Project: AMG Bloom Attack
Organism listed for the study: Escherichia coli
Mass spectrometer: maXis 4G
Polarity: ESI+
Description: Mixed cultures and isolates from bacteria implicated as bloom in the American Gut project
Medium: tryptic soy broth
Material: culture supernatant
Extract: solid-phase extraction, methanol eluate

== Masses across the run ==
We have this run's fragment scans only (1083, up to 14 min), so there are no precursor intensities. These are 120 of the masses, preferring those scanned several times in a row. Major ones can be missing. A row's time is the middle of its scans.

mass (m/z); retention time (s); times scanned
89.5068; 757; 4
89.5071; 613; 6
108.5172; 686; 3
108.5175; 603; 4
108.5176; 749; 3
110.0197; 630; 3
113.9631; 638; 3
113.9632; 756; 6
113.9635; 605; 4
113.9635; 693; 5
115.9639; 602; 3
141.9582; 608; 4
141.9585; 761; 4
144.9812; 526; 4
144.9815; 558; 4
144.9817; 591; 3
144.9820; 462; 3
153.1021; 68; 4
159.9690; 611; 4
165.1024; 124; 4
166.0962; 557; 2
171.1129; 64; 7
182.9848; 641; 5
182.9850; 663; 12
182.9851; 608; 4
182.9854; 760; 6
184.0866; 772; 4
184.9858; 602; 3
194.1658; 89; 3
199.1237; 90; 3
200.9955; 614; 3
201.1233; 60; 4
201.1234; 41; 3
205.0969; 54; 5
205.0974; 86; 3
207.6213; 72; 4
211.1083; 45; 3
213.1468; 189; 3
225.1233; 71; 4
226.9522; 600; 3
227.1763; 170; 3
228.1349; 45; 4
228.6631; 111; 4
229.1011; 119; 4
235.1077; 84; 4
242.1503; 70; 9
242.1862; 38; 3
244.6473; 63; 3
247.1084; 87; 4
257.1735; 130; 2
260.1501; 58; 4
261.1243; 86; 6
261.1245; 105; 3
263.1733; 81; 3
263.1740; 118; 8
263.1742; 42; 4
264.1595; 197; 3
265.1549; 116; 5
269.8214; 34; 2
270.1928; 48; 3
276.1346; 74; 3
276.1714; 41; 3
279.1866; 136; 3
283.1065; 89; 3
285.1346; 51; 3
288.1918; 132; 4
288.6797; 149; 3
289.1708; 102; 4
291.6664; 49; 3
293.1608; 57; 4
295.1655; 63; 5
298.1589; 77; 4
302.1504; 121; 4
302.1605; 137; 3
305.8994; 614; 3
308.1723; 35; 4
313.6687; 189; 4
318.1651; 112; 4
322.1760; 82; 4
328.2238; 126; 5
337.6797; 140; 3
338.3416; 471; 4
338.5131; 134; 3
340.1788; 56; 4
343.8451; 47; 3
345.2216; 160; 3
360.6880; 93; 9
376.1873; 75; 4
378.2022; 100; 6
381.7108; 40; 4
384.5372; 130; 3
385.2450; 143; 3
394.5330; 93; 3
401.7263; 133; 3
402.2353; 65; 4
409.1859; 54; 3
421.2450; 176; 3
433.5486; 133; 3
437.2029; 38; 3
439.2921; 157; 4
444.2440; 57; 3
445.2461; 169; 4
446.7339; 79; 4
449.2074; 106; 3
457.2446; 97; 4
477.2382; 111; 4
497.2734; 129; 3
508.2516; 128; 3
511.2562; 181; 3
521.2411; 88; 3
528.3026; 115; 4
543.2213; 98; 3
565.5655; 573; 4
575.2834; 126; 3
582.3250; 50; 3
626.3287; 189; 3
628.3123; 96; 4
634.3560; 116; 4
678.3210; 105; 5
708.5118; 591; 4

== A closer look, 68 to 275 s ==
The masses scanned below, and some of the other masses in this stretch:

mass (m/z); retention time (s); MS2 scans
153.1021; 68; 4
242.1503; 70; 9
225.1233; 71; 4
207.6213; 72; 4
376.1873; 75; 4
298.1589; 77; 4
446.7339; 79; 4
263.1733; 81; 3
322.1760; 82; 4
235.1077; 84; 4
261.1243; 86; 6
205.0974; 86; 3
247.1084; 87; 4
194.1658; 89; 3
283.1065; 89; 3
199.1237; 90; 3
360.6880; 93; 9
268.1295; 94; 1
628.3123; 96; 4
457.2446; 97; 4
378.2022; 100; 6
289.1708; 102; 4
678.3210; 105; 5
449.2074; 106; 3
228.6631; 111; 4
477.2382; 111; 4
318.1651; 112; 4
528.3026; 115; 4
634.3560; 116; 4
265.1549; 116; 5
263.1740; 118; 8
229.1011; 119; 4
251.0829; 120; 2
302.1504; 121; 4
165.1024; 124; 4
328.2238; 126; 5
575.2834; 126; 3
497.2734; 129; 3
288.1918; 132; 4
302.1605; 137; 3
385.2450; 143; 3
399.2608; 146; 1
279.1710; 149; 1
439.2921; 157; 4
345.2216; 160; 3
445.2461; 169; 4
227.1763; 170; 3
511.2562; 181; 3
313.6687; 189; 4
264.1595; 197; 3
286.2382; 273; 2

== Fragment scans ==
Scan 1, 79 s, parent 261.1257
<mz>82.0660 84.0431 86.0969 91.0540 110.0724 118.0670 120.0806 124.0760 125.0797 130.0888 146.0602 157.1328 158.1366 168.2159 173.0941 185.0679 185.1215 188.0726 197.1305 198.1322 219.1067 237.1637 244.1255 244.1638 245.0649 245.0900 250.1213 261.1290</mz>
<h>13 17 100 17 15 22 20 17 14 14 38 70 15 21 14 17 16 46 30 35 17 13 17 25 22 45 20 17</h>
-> Ion formula probably C14H17N2O3+. This scan alone may not settle the call.

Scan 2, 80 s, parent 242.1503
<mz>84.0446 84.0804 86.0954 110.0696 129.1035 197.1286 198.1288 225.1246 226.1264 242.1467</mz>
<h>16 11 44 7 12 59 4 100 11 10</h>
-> [M+H]+ of C11H19N3O3; a weak lead is CC(C)CC1NC(=O)C(CCC(N)=O)NC1=O or something close to it. Class: Carboxylic acids and derivatives.
Peak formulas, by exact mass: 84.0446: C4H6NO+; 84.0804: C5H10N+; 86.0954: C5H12N+; 110.0696: C5H8N3+; 129.1035: C6H13N2O+; 197.1286: C10H17N2O2+; 225.1246: C11H17N2O3+; 242.1467: precursor

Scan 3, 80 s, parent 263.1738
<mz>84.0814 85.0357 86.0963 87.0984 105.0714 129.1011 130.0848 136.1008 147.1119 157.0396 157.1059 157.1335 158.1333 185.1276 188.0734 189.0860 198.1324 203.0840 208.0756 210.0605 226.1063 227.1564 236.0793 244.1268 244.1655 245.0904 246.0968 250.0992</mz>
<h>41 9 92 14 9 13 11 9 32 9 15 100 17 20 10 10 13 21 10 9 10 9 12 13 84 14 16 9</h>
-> Losses from the precursor: C6H6 to 185.1276. Fragments with one fitting formula: 86.0963 C5H12N+, 84.0814 C5H10N+.

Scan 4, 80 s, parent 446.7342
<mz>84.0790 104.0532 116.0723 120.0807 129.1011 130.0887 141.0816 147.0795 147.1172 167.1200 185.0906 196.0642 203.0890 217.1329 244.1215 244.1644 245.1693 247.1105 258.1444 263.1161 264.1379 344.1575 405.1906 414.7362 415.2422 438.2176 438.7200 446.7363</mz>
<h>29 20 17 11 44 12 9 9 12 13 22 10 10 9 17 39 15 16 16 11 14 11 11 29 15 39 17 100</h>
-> Fragments with one fitting formula: 147.1172 C11H15+, 120.0807 C8H10N+, 84.0790 C5H10N+.

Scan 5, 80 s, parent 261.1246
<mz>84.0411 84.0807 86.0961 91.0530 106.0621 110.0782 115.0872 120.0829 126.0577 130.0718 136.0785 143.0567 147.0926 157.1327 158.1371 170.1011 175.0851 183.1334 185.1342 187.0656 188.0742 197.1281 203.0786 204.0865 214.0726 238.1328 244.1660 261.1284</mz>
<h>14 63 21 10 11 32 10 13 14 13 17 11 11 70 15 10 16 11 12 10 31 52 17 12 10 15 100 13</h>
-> Ion formula probably C14H17N2O3+. This scan alone may not settle the call.

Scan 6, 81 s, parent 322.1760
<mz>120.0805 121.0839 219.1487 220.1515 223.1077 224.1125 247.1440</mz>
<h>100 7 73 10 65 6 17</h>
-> [M+H]+ of C16H23N3O4; probably Val-Phe-Gly, CC(C)C(N)C(=O)NC(Cc1ccccc1)C(=O)NCC(=O)O or a near isomer. Class: Polypeptides.
Peak formulas, by exact mass: 120.0805: C8H10N+; 219.1487: C13H19N2O+; 223.1077: C11H15N2O3+; 247.1440: C14H19N2O2+

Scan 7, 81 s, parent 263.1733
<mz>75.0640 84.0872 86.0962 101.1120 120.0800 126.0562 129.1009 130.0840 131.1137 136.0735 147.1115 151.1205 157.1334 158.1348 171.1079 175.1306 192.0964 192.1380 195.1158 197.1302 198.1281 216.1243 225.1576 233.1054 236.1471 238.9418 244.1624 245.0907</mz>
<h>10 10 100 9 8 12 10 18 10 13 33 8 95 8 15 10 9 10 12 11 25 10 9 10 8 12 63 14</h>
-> Fragments with one fitting formula: 147.1115 C6H15N2O2+, 126.0562 C6H8NO2+, 86.0962 C5H12N+.

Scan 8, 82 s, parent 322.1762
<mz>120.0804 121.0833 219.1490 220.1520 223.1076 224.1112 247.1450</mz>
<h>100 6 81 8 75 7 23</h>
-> [M+H]+ of C16H23N3O4; probably Val-Phe-Gly, CC(C)C(N)C(=O)NC(Cc1ccccc1)C(=O)NCC(=O)O or a near isomer. Class: Polypeptides.
Peak formulas, by exact mass: 120.0804: C8H10N+; 219.1490: C13H19N2O+; 223.1076: C11H15N2O3+; 247.1450: C14H19N2O2+

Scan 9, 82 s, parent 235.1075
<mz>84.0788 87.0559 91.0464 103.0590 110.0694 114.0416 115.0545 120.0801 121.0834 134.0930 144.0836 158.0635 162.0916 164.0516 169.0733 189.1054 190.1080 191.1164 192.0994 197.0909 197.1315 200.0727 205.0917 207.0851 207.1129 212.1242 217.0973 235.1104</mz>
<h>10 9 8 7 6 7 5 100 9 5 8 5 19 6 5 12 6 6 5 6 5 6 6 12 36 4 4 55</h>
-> Tentative formulas, best first: C12H15N2O3+, score 0.89. If right, neutral C12H14N2O3, [M+H]+. Under C12H15N2O3+: fragment formulas: 217.0973 C12H13N2O2+, 207.1129 C11H15N2O2+, 197.0909 C9H13N2O3+, 192.0994 C11H14NO2+, 191.1164 C11H15N2O+, 162.0916 C10H12NO+, 120.0801 C8H10N+, 115.0545 C9H7+, 87.0559 C3H7N2O+. Losses from the precursor: CO to 207.1129.

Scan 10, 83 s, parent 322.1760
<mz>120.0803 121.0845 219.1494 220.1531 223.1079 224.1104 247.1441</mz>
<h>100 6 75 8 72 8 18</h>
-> [M+H]+ of C16H23N3O4; probably Val-Phe-Gly, CC(C)C(N)C(=O)NC(Cc1ccccc1)C(=O)NCC(=O)O or a near isomer. Class: Polypeptides.
Peak formulas, by exact mass: 120.0803: C8H10N+; 219.1494: C13H19N2O+; 223.1079: C11H15N2O3+; 247.1441: C14H19N2O2+

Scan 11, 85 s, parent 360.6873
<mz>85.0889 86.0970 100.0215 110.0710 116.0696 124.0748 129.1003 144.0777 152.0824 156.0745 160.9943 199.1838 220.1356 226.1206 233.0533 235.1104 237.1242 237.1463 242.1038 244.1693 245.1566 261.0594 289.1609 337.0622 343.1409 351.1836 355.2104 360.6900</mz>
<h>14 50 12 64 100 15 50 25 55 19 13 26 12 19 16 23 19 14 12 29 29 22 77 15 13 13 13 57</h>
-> Fragments with one fitting formula: 116.0696 C5H10NO2+, 86.0970 C5H12N+.

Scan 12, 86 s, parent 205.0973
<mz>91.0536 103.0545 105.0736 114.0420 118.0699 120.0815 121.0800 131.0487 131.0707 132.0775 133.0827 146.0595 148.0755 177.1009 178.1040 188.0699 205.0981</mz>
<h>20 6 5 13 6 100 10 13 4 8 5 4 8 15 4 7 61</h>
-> [M+H]+ of C11H12N2O2; a weak lead is O=C1CNC(=O)C(Cc2ccccc2)N1 or something close to it. Class: Carboxylic acids and derivatives.
Peak formulas, by exact mass: 91.0536: C7H7+; 103.0545: C8H7+; 120.0815: C8H10N+; 131.0487: C9H7O+; 146.0595: C9H8NO+; 148.0755: C9H10NO+; 177.1009: C10H13N2O+; 188.0699: C11H10NO2+; 205.0981: precursor

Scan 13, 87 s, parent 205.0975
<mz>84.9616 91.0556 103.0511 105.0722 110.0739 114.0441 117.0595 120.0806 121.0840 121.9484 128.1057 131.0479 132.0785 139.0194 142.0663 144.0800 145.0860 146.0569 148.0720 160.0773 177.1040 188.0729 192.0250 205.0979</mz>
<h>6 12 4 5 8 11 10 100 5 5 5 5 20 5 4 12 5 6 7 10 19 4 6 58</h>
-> Ion C11H13N2O2+, likely [M+H]+ of C11H12N2O2; structure open. This scan alone may not settle the call.
Candidates for C11H12N2O2 [M+H]+, with the chance of each: O=C1CNC(=O)C(Cc2ccccc2)N1: 0.38; 5-benzyl-1,3-diazinane-4,6-dione, O=C1NCNC(=O)C1Cc1ccccc1: 0.03; none of these: 0.59
Peak formulas, by exact mass: 91.0556: C7H7+; 103.0511: C3H7N2O2+; 120.0806: C8H10N+; 131.0479: C9H7O+; 142.0663: C10H8N+; 144.0800: C10H10N+; 205.0979: precursor

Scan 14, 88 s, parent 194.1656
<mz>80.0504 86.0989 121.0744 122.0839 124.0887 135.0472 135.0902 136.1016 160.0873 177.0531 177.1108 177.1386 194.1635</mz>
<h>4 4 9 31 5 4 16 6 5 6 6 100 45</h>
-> Ion C11H20N3+, likely [M+H]+ of C11H19N3; structure open. Class: Diazines.
Peak formulas, by exact mass: 80.0504: C5H6N+; 121.0744: C7H9N2+; 135.0902: C8H11N2+; 177.1386: C11H17N2+; 194.1635: precursor

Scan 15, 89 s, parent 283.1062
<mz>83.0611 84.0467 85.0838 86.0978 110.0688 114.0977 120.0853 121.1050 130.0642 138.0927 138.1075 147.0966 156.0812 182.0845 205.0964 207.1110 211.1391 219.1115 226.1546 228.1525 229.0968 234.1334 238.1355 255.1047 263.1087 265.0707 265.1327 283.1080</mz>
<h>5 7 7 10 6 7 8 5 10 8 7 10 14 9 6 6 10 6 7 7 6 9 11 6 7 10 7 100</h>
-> Fragments with one fitting formula: 156.0812 C11H10N+, 138.0927 C8H12NO+, 86.0978 C5H12N+, 83.0611 C4H7N2+.

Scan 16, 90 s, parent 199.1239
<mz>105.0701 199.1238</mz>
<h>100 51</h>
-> The ion is C13H15N2+. This scan alone may not settle the call.
Candidates, with the chance of each: 1-[(3-methylphenyl)methyl]pyridin-1-ium-2-amine, Cc1cccc(C[n+]2ccccc2N)c1 as [M]+: 0.43; 1-[(3-methylphenyl)methyl]pyridin-4-imine, Cc1cccc(Cn2ccc(=N)cc2)c1 as [M+H]+: 0.14; none of these: 0.43
Peak formulas, by exact mass: 105.0701: C8H9+; 199.1238: precursor

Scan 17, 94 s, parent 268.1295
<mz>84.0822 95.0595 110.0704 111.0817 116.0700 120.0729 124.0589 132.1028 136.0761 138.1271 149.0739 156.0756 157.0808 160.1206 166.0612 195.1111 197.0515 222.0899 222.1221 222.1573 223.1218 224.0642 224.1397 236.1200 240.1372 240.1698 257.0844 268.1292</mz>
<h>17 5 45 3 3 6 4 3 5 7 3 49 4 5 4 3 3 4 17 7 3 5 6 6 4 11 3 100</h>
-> Ion C12H18N3O4+, likely [M+H]+ of C12H17N3O4; structure open. Class: Carboxylic acids and derivatives.
Candidates for C12H17N3O4 [M+H]+, with the chance of each: CC1CCOC1C(=O)NC(Cc1cnc[nH]1)C(=O)O: 0.04; CC(=O)CCCC(=O)NC(Cc1cnc[nH]1)C(=O)O (in silico): 0.04; CCCCC(=O)C(=O)NC(Cc1cnc[nH]1)C(=O)O (in silico): 0.03; CC(C)CC(=O)C(=O)NC(Cc1cnc[nH]1)C(=O)O (in silico): 0.03; none of these: 0.86
Peak formulas, by exact mass: 84.0822: C5H10N+; 95.0595: C5H7N2+; 110.0704: C5H8N3+; 111.0817: C7H11O+; 116.0700: C5H10NO2+; 124.0589: C3H10NO4+; 132.1028: C6H14NO2+; 136.0761: C8H10NO+; 138.1271: C9H16N+; 156.0756: C6H10N3O2+; 166.0612: C7H8N3O2+; 195.1111: C10H15N2O2+; 222.1221: C11H16N3O2+; 224.0642: C9H10N3O4+; 224.1397: C11H18N3O2+; 268.1292: precursor

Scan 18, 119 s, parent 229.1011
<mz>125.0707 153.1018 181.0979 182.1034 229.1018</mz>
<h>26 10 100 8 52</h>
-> [M+H]+ of C10H16N2O2S; a weak lead is cyclo(methionylpropyl), CSCCC1NC(=O)C2CCCN2C1=O or something close to it.
Peak formulas, by exact mass: 125.0707: C6H9N2O+; 153.1018: C8H13N2O+; 181.0979: C9H13N2O2+; 229.1018: precursor

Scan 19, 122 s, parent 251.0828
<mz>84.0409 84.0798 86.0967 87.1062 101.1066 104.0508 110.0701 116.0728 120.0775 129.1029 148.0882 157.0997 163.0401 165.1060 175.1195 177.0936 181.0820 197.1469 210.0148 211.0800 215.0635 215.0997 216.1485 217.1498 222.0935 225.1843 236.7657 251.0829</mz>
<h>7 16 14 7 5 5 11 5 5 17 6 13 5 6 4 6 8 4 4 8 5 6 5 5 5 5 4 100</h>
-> Elutes with scan 18, and the two masses fit one molecule, C10H16N2O2S, as [M+H]+ there and [M+Na]+ here. The ion is then C10H16N2NaO2S+.
Peak formulas, by exact mass: 84.0409: C2H7NNaO+; 84.0798: C5H10N+; 86.0967: C5H12N+; 101.1066: C5H13N2+; 104.0508: C7H6N+; 120.0775: C6H11NNa+; 129.1029: C6H13N2O+; 175.1195: C9H16N2Na+; 251.0829: precursor

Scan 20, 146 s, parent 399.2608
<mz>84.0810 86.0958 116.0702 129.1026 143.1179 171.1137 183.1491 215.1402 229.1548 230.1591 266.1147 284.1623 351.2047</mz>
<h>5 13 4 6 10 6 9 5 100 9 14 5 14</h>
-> Ion C19H35N4O5+, likely [M+H]+ of C19H34N4O5; structure open. Class: Polypeptides.
Candidates for C19H34N4O5 [M+H]+, with the chance of each: CCC(C)C(NC(=O)C1CCCN1C(=O)C(NC(=O)C(C)N)C(C)C)C(=O)O: 0.10; none of these: 0.90
Peak formulas, by exact mass: 84.0810: C5H10N+; 86.0958: C5H12N+; 116.0702: C5H10NO2+; 129.1026: C6H13N2O+; 143.1179: C7H15N2O+; 171.1137: C8H15N2O2+; 183.1491: C10H19N2O+; 215.1402: C10H19N2O3+; 229.1548: C11H21N2O3+; 351.2047: C17H27N4O4+

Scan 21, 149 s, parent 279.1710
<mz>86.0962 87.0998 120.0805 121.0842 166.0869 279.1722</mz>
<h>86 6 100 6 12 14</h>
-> Putatively H-Leu-Phe-OH (C15H22N2O3, [M+H]+): CC(C)CC(N)C(=O)NC(Cc1ccccc1)C(=O)O The spectrum does not separate it from H-Phe-Leu-OH (CC(C)CC(NC(=O)C(N)Cc1ccccc1)C(=O)O). Class: Organic acids and derivatives / Carboxylic acids and derivatives.
Peak formulas, by exact mass: 86.0962: C5H12N+; 120.0805: C8H10N+; 166.0869: C9H12NO2+; 279.1722: precursor

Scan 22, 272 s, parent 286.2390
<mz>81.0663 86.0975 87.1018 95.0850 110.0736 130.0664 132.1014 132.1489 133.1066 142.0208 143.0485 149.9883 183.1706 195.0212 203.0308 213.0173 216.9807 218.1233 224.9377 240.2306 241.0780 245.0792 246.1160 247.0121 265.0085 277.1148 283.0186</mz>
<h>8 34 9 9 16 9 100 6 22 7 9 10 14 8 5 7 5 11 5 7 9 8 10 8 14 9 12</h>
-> Ion C16H32NO3+, likely [M+H]+ of C16H31NO3; structure open. Class: Carboxylic acids and derivatives.
Peak formulas, by exact mass: 86.0975: C5H12N+; 95.0850: C7H11+; 132.1014: C6H14NO2+; 240.2306: C15H30NO+

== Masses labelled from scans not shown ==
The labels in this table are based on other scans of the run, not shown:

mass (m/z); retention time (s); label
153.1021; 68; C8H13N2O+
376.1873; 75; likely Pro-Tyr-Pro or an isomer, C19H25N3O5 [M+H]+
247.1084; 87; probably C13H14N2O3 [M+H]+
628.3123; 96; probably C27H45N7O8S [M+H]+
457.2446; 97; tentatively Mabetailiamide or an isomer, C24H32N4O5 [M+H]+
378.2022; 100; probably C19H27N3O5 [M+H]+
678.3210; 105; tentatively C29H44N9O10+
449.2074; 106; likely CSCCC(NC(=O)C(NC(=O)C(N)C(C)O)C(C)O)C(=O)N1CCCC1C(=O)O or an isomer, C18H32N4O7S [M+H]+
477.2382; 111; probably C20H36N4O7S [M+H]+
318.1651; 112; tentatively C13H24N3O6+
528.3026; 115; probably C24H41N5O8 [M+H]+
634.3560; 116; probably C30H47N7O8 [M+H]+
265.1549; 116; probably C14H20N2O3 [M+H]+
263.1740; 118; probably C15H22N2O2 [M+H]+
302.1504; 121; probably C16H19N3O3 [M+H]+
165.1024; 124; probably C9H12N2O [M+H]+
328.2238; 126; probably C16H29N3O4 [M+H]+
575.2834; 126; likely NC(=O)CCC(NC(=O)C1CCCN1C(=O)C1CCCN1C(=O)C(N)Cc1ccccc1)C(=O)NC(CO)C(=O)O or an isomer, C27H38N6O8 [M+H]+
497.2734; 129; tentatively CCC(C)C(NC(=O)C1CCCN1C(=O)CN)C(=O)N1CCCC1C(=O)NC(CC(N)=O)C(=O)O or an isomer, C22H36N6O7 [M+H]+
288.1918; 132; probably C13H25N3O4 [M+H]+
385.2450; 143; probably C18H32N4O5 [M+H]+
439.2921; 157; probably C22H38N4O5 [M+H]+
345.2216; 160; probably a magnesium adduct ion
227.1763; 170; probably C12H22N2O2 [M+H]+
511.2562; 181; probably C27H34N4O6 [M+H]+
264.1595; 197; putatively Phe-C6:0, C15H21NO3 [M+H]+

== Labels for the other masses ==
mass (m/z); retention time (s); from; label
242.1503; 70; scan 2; tentatively CC(C)CC1NC(=O)C(CCC(N)=O)NC1=O or an isomer, C11H19N3O3 [M+H]+
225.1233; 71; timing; probably [M+H-NH3]+ of the molecule that gives 242.1503 (tentatively CC(C)CC1NC(=O)C(CCC(N)=O)NC1=O or an isomer)
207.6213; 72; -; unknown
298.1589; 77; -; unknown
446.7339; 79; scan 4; unknown
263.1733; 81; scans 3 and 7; unknown
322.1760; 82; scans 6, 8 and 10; likely Val-Phe-Gly or an isomer, C16H23N3O4 [M+H]+
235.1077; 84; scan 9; unknown
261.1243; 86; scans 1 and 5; tentatively C14H17N2O3+
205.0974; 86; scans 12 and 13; tentatively O=C1CNC(=O)C(Cc2ccccc2)N1 or an isomer, C11H12N2O2 [M+H]+
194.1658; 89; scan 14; probably C11H19N3 [M+H]+
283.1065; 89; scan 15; unknown
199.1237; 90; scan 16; probably C13H15N2+
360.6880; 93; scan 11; unknown
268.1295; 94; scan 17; probably C12H17N3O4 [M+H]+
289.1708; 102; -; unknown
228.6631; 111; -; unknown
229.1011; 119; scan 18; tentatively cyclo(methionylpropyl) or an isomer, C10H16N2O2S [M+H]+
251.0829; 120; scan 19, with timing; probably [M+Na]+ of the molecule that gives 229.1011 (tentatively cyclo(methionylpropyl) or an isomer)
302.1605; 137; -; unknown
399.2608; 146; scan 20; probably C19H34N4O5 [M+H]+
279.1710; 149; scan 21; putatively H-Leu-Phe-OH or an isomer, C15H22N2O3 [M+H]+
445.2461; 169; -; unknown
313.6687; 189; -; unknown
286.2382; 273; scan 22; probably C16H31NO3 [M+H]+

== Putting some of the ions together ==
- At 70 s, 2 masses probably come from one molecule, tentatively CC(C)CC1NC(=O)C(CCC(N)=O)NC1=O or an isomer (C11H19N3O3): 242.1503 [M+H]+ and 225.1233 [M+H-NH3]+.
- At 119 s, 2 masses probably come from one molecule, tentatively cyclo(methionylpropyl) or an isomer (C10H16N2O2S): 229.1011 [M+H]+ and 251.0829 [M+Na]+.